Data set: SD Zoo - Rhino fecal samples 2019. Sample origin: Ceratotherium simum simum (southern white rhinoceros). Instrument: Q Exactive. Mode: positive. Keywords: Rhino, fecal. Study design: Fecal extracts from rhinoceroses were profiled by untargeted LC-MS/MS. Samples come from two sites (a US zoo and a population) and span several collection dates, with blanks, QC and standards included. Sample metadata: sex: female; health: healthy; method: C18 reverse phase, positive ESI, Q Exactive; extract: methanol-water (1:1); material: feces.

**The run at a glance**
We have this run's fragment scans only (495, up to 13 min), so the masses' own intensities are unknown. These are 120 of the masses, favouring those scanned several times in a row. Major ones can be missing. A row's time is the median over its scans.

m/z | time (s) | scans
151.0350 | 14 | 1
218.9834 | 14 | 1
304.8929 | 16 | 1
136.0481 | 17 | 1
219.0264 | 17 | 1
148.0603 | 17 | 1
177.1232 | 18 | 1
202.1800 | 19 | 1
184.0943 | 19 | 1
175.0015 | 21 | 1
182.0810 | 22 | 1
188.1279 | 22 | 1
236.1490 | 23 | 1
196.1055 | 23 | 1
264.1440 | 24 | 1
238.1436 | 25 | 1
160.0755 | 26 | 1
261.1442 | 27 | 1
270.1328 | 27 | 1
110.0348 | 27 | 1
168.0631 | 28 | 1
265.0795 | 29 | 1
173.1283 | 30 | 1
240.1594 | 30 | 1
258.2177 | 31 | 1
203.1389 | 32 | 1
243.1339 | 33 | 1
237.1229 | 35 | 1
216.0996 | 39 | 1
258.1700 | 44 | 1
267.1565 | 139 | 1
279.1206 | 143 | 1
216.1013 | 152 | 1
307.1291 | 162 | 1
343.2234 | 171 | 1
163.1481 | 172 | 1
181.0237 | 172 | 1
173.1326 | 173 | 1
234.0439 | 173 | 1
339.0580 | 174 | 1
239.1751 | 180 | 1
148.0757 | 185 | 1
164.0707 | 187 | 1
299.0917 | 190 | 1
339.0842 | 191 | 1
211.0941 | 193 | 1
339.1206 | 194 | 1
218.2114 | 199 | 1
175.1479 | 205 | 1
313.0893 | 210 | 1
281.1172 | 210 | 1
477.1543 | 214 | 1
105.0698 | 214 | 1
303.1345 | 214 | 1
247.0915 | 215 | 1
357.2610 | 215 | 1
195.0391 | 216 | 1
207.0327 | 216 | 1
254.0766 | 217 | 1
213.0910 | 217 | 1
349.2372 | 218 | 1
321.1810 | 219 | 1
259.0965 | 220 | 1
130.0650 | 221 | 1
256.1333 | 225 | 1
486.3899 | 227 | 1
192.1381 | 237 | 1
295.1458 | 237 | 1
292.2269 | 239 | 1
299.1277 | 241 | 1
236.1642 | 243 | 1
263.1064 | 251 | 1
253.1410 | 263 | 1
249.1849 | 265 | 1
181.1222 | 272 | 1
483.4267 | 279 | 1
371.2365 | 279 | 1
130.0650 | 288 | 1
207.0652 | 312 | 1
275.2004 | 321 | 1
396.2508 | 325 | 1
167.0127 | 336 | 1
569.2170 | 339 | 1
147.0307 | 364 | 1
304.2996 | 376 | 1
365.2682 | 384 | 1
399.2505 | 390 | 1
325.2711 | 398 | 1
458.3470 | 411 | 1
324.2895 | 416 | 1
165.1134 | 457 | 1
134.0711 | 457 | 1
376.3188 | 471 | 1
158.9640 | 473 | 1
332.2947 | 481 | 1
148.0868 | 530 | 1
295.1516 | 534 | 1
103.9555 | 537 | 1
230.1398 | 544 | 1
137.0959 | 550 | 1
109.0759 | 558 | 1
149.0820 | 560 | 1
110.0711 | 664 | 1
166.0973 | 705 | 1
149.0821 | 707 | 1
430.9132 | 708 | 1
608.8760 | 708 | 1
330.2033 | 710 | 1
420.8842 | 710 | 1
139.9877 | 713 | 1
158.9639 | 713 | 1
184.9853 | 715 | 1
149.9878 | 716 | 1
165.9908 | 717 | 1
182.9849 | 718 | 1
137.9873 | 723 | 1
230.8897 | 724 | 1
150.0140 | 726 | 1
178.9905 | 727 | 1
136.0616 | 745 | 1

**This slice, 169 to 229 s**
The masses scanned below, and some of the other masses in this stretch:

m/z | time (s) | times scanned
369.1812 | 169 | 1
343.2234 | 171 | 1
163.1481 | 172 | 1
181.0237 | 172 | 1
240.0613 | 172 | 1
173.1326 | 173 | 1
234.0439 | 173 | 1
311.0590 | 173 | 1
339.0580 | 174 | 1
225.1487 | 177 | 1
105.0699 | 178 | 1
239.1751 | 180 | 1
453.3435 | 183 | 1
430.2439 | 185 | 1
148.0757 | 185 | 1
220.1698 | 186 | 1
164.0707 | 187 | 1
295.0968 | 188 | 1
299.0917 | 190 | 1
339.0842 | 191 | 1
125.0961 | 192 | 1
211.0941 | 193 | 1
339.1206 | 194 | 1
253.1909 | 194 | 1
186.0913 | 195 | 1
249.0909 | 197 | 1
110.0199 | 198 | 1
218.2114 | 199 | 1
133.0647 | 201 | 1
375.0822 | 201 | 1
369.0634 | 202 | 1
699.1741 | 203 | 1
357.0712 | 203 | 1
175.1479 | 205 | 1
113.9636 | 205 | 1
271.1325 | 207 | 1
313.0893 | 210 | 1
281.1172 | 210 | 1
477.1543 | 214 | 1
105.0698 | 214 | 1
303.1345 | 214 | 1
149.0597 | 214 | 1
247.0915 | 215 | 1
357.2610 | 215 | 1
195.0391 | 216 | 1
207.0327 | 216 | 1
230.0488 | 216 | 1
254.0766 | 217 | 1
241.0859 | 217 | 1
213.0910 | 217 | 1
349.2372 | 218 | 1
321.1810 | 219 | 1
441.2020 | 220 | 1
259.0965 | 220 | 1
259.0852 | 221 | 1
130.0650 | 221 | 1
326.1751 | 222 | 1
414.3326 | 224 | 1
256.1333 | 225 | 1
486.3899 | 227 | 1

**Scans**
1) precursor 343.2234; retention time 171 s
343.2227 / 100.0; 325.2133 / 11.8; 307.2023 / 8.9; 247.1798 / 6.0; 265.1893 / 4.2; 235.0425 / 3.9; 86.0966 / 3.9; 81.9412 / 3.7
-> Ion C17H31N2O5+, likely [M+H]+ of C17H30N2O5; structure open. This scan alone may not settle the call.
Annotated peaks:
- 86.0966: C5H12N+
- 247.1798: C15H23N2O+
- 307.2023: C17H27N2O3+
- 325.2133: C17H29N2O4+
- 343.2227: precursor

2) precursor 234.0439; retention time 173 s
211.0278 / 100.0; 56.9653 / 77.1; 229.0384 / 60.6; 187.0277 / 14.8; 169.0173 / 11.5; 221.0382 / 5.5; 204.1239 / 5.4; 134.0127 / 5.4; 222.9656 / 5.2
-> Reads as calcium adduct ion (CaC10H12NO3+).

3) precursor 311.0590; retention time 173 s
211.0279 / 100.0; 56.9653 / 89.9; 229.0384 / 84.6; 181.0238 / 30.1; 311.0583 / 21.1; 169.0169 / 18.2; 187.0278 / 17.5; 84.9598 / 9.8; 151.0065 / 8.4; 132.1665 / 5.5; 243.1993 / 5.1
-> Reads as calcium adduct ion (CaC16H15O4+).

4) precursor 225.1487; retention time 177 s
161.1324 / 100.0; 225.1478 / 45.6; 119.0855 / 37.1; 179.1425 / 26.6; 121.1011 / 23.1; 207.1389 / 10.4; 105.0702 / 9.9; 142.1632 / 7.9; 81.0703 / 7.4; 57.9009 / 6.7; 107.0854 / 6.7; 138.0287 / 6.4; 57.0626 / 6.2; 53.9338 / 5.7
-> Ion C13H21O3+, likely [M+H]+ of C13H20O3; structure open.
Annotated peaks:
- 81.0703: C6H9+
- 105.0702: C8H9+
- 107.0854: C8H11+
- 119.0855: C9H11+
- 121.1011: C9H13+
- 161.1324: C12H17+
- 179.1425: C12H19O+
- 207.1389: C13H19O2+
- 225.1478: precursor

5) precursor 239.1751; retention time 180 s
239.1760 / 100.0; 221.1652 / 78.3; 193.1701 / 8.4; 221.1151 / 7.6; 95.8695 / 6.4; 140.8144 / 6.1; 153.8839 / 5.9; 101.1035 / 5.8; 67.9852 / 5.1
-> Ion C13H23N2O2+, likely [M+H]+ of C13H22N2O2; structure open. This scan alone may not settle the call.
Structure candidates for C13H22N2O2 [M+H]+, most likely first:
- 10-(1H-imidazol-5-yl)decanoic acid, O=C(O)CCCCCCCCCc1cnc[nH]1: 0.42
- not listed: 0.58
Annotated peaks:
- 193.1701: C12H21N2+
- 221.1652: C13H21N2O+
- 239.1760: precursor

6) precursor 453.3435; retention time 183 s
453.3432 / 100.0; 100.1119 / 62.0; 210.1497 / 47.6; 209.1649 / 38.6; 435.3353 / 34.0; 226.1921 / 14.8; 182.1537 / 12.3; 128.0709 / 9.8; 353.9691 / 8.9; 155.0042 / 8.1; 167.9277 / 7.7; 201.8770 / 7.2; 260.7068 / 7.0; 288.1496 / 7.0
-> Ion formula C24H45N4O4+; adduct and structure open. Likely class: Lactams.
Annotated peaks:
- 100.1119: C6H14N+
- 128.0709: C6H10NO2+
- 182.1537: C11H20NO+
- 209.1649: C12H21N2O+
- 210.1497: C12H20NO2+
- 226.1921: C12H24N3O+
- 453.3432: precursor

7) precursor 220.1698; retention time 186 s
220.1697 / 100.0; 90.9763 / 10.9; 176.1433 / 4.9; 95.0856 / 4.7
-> Best ion formula, uncertain: C14H22NO+.

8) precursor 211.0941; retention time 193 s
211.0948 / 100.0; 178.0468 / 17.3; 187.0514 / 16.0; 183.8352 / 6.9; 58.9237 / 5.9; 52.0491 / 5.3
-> Best ion formula, uncertain: C9H16NaO4+. This scan alone may not settle the call.

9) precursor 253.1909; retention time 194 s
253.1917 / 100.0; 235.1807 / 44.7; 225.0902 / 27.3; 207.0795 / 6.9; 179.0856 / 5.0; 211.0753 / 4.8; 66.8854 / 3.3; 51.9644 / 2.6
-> Ion C14H25N2O2+, likely [M+H]+ of C14H24N2O2; structure open.
Structure candidates for C14H24N2O2 [M+H]+, most likely first:
- 10-(1-methylimidazol-2-yl)decanoic acid, Cn1ccnc1CCCCCCCCCC(=O)O: 0.28
- not listed: 0.72
Annotated peaks:
- 235.1807: C14H23N2O+
- 253.1917: precursor

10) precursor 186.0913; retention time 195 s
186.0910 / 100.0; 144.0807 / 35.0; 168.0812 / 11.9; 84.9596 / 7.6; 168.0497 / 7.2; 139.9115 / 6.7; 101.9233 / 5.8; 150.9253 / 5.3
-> Best ion formula, uncertain: C12H12NO+. Possibly formed in the source.
Annotated peaks:
- 144.0807: C10H10N+
- 168.0812: C12H10N+
- 186.0910: precursor

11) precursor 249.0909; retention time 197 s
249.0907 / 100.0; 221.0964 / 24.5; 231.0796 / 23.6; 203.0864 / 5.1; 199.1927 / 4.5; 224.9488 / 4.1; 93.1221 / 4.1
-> Ion C17H13O2+, likely [M+H]+ of C17H12O2; structure open.
Structure candidates for C17H12O2 [M+H]+, most likely first:
- 16,17-dihydro-15H-cyclopenta[a]phenanthrene-3,4-dione, O=C1C=Cc2c(ccc3c4c(ccc23)CCC4)C1=O: 0.21
- 2,6-dihydro-1H-cyclopenta[a]phenanthrene-3,17-dione, O=C1C=C2CC=c3c4c(ccc3=C2CC1)C(=O)C=C4: 0.04
- not listed: 0.75
Annotated peaks:
- 203.0864: C16H11+
- 221.0964: C16H13O+
- 231.0796: C17H11O+
- 249.0907: precursor

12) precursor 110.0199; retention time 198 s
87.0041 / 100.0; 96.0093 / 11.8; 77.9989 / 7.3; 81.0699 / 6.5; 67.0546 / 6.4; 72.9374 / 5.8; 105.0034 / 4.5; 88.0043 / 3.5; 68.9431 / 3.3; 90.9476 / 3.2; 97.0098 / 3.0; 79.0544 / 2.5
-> Likely inorganic or metal-containing ion. This scan alone may not settle the call.

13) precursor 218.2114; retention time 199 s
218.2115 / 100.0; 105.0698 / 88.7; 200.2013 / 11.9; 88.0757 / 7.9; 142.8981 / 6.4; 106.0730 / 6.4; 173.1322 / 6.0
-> Ion formula C12H28NO2+; adduct and structure open.

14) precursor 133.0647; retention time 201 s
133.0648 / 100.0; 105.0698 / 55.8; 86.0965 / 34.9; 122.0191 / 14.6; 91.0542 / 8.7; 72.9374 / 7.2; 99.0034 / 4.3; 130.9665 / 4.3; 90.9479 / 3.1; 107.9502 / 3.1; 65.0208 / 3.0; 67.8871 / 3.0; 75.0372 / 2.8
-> Neutral losses: CO to 105.0698, C2H2O to 91.0542. Small ions: 105.0698 C8H9+, 91.0542 C7H7+, 86.0965 C5H12N+. Often a marker: 91.0542 (benzyl or tropylium), 86.0965 (leucine or isoleucine immonium); isomers are possible.

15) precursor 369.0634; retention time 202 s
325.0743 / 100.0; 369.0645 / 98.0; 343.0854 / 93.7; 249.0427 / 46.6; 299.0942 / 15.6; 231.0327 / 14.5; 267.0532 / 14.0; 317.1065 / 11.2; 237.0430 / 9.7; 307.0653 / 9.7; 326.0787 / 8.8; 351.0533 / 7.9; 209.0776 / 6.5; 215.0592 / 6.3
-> Likely metal adduct ion.

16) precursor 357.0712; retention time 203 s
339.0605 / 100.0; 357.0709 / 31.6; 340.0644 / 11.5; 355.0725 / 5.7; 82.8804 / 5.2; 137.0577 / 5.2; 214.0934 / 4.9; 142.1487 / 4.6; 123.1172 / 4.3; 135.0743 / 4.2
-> Ranked ion formulas (unconfirmed): C14H19ClNaO7+, score 0.37. Neutral losses: H2O to 339.0605.

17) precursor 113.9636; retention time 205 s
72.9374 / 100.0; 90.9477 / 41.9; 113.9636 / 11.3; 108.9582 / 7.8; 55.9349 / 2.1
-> Reads as iron adduct ion (FeC2H4NO+).

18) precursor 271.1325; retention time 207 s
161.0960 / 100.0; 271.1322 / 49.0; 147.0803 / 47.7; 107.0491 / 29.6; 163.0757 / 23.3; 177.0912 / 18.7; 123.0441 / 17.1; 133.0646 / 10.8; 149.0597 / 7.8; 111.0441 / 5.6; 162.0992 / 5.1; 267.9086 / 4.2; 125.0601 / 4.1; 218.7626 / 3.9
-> Ion formula C17H19O3+; adduct and structure open.
Annotated peaks:
- 107.0491: C7H7O+
- 111.0441: C6H7O2+
- 123.0441: C7H7O2+
- 125.0601: C7H9O2+
- 133.0646: C9H9O+
- 147.0803: C10H11O+
- 149.0597: C9H9O2+
- 161.0960: C11H13O+
- 163.0757: C10H11O2+
- 177.0912: C11H13O2+
- 271.1322: precursor

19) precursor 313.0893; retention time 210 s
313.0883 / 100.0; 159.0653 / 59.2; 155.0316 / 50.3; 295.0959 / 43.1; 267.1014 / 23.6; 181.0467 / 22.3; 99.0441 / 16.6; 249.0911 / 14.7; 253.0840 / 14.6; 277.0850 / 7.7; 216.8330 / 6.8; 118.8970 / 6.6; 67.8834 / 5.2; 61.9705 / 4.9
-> Ion C12H18NaO8+, likely [M+Na]+ of C12H18O8; structure open.
Structure candidates for C12H18O8 [M+Na]+, most likely first:
- COC(=O)CCC(=O)OCCOC(=O)CCC(=O)OC: 0.16
- 2-(2-acetyloxypropanoyloxy)ethyl 2-acetyloxypropanoate, CC(=O)OC(C)C(=O)OCCOC(=O)C(C)OC(C)=O: 0.04
- 2-(3-acetyloxypropanoyloxy)ethyl 3-acetyloxypropanoate, CC(=O)OCCC(=O)OCCOC(=O)CCOC(C)=O: 0.03
- not listed: 0.77
Annotated peaks:
- 99.0441: C5H7O2+
- 155.0316: C5H8NaO4+
- 159.0653: C7H11O4+
- 181.0467: C7H10NaO4+
- 313.0883: precursor

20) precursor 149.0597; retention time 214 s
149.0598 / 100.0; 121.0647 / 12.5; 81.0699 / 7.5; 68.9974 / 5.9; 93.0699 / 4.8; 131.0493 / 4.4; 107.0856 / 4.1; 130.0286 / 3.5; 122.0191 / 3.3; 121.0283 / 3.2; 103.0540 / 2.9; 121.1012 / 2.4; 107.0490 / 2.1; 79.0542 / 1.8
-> Ion formula C9H9O2+; adduct and structure open.
Annotated peaks:
- 68.9974: C3HO2+
- 79.0542: C6H7+
- 93.0699: C7H9+
- 103.0540: C8H7+
- 107.0490: C7H7O+
- 121.0283: C7H5O2+
- 121.0647: C8H9O+
- 131.0493: C9H7O+
- 149.0598: precursor

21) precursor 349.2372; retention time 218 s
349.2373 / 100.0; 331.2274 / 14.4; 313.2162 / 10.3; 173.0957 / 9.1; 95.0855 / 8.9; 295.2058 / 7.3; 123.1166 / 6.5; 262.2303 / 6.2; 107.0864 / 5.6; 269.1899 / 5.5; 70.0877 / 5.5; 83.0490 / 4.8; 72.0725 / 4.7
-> Ion C21H33O4+, likely [M+H]+ of C21H32O4; structure open. Likely class: Steroids and steroid derivatives.
Structure candidates for C21H32O4 [M+H]+, most likely first:
- CC(O)C1CCC2C3=CC(=O)C4CC(O)C(O)CC4(C)C3CCC21C: 0.38
- CC(=O)C1(O)CCC2C3CCC4CC(O)CCC4(C)C3C(=O)CC21C: 0.11
- Alfadolone, CC12CC(=O)C3C(CCC4CC(O)CCC43C)C1CCC2C(=O)CO: 0.06
- not listed: 0.45
Annotated peaks:
- 83.0490: C5H7O+
- 95.0855: C7H11+
- 107.0864: C8H11+
- 123.1166: C9H15+
- 173.0957: C12H13O+
- 269.1899: C19H25O+
- 295.2058: C21H27O+
- 313.2162: C21H29O2+
- 331.2274: C21H31O3+
- 349.2373: precursor

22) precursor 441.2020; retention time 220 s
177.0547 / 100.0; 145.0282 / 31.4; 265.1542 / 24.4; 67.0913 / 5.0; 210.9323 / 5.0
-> Tentatively Diferuloyl putrescine, COc1cc(C=CC(=O)NCCCCNC(=O)C=Cc2ccc(O)c(OC)c2)ccc1O (C24H28N2O6, [M+H]+). Likely class: Cinnamic acids and derivatives.
Structure candidates for C24H28N2O6 [M+H]+, most likely first:
- Diferuloyl putrescine, COc1cc(C=CC(=O)NCCCCNC(=O)C=Cc2ccc(O)c(OC)c2)ccc1O: 0.57
- COc1cc(C=CC(=O)N(CCCCN)C(=O)C=Cc2ccc(O)c(OC)c2)ccc1O: 0.05
- not listed: 0.38
Annotated peaks:
- 145.0282: C9H5O2+
- 177.0547: C10H9O3+
- 265.1542: C14H21N2O3+

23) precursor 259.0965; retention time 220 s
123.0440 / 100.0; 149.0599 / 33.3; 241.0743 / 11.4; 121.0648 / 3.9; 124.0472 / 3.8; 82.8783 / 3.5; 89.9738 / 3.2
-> Ion C15H15O4+, likely [M+H]+ of C15H14O4; structure open.
Structure candidates for C15H14O4 [M+H]+, most likely first:
- Demethylvestitol, Oc1ccc(C2COc3cc(O)ccc3C2)c(O)c1: 0.34
- 3'-Hydroxyequol, Oc1ccc2c(c1)OCC(c1ccc(O)c(O)c1)C2: 0.03
- not listed: 0.63
Annotated peaks:
- 123.0440: C7H7O2+
- 149.0599: C9H9O2+

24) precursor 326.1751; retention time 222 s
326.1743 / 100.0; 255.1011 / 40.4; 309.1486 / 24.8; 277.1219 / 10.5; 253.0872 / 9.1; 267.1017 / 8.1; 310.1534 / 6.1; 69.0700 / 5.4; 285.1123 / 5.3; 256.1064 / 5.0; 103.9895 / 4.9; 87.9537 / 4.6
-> Ion formula C20H24NO3+; adduct and structure open.
Annotated peaks:
- 69.0700: C5H9+
- 255.1011: C16H15O3+
- 267.1017: C17H15O3+
- 277.1219: C19H17O2+
- 309.1486: C20H21O3+
- 326.1743: precursor

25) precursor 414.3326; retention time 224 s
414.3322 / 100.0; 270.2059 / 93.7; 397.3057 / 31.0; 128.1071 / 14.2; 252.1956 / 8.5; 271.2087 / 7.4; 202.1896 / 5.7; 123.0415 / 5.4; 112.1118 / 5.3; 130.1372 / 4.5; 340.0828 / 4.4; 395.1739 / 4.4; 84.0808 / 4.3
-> Best ion formula, uncertain: C22H44N3O4+.
Annotated peaks:
- 84.0808: C5H10N+
- 112.1118: C7H14N+
- 128.1071: C7H14NO+
- 252.1956: C15H26NO2+
- 270.2059: C15H28NO3+
- 397.3057: C22H41N2O4+
- 414.3322: precursor

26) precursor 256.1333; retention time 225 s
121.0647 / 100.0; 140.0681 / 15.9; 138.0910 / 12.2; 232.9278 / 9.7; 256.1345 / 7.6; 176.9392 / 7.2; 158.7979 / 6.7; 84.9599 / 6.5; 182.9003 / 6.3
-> Ion C16H18NO2+, likely [M+H]+ of C16H17NO2; structure open.
Structure candidates for C16H17NO2 [M+H]+, most likely first:
- N-[2-(4-hydroxyphenyl)ethyl]-2-phenylacetamide, O=C(Cc1ccccc1)NCCc1ccc(O)cc1: 0.09
- N-[(4-methoxyphenyl)methyl]-4-methylbenzamide, COc1ccc(CNC(=O)c2ccc(C)cc2)cc1: 0.04
- not listed: 0.87
Annotated peaks:
- 121.0647: C8H9O+
- 138.0910: C8H12NO+
- 256.1345: precursor

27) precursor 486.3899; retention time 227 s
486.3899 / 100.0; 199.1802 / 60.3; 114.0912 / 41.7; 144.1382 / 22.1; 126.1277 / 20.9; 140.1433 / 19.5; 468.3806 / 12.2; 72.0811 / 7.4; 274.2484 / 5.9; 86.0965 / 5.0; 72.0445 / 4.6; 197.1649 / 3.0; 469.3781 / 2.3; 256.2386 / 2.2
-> Best ion formula, uncertain: C26H52N3O5+.
Annotated peaks:
- 72.0445: C3H6NO+
- 72.0811: C4H10N+
- 86.0965: C5H12N+
- 114.0912: C6H12NO+
- 126.1277: C8H16N+
- 140.1433: C9H18N+
- 144.1382: C8H18NO+
- 197.1649: C11H21N2O+
- 199.1802: C11H23N2O+
- 274.2484: C14H32N3O2+
- 468.3806: C26H50N3O4+
- 486.3899: precursor

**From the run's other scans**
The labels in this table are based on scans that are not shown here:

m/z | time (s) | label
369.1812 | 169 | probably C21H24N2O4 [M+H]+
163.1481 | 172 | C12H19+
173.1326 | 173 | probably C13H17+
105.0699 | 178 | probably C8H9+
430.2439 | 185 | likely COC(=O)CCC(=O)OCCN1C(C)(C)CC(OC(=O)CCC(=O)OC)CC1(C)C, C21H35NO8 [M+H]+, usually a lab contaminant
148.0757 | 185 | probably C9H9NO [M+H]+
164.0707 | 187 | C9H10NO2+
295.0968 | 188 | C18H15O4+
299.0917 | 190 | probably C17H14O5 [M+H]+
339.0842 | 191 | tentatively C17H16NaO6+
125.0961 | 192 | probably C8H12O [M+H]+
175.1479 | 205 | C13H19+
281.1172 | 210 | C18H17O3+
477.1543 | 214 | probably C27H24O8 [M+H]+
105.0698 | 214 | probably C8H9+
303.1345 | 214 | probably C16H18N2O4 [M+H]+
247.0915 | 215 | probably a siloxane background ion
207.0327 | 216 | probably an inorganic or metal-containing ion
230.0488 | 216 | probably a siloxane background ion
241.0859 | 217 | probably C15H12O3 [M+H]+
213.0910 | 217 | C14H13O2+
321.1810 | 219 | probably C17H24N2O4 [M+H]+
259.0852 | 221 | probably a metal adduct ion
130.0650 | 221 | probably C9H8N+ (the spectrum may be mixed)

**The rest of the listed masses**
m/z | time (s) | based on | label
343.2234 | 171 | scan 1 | probably C17H30N2O5 [M+H]+
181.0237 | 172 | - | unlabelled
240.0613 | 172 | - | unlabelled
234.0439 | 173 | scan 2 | probably a calcium adduct ion
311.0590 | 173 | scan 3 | probably a calcium adduct ion
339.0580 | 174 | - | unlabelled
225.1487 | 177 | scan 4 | probably C13H20O3 [M+H]+
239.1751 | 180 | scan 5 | probably C13H22N2O2 [M+H]+
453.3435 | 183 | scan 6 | C24H45N4O4+
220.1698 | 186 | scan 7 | tentatively C14H22NO+
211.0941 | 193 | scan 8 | tentatively C9H16NaO4+
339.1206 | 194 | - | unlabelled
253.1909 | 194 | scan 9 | probably C14H24N2O2 [M+H]+
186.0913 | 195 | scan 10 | tentatively C12H12NO+
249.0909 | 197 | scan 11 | probably C17H12O2 [M+H]+
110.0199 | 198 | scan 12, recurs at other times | probably an inorganic or metal-containing ion (perhaps background, or a peak's tail)
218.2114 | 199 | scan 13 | probably C12H28NO2+
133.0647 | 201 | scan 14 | unlabelled
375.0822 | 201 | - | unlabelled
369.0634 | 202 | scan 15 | probably a metal adduct ion
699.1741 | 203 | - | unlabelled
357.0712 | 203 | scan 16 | unlabelled
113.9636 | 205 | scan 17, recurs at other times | probably an iron adduct ion (perhaps background, or a peak's tail)
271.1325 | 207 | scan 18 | C17H19O3+
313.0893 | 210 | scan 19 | probably C12H18O8 [M+Na]+
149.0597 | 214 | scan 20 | C9H9O2+
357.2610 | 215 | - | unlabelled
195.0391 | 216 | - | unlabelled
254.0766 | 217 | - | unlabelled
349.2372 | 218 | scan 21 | probably C21H32O4 [M+H]+
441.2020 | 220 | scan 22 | tentatively Diferuloyl putrescine, C24H28N2O6 [M+H]+
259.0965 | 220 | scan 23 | probably C15H14O4 [M+H]+
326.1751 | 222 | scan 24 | C20H24NO3+
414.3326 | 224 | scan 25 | tentatively C22H44N3O4+
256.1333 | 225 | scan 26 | probably C16H17NO2 [M+H]+
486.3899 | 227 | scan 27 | tentatively C26H52N3O5+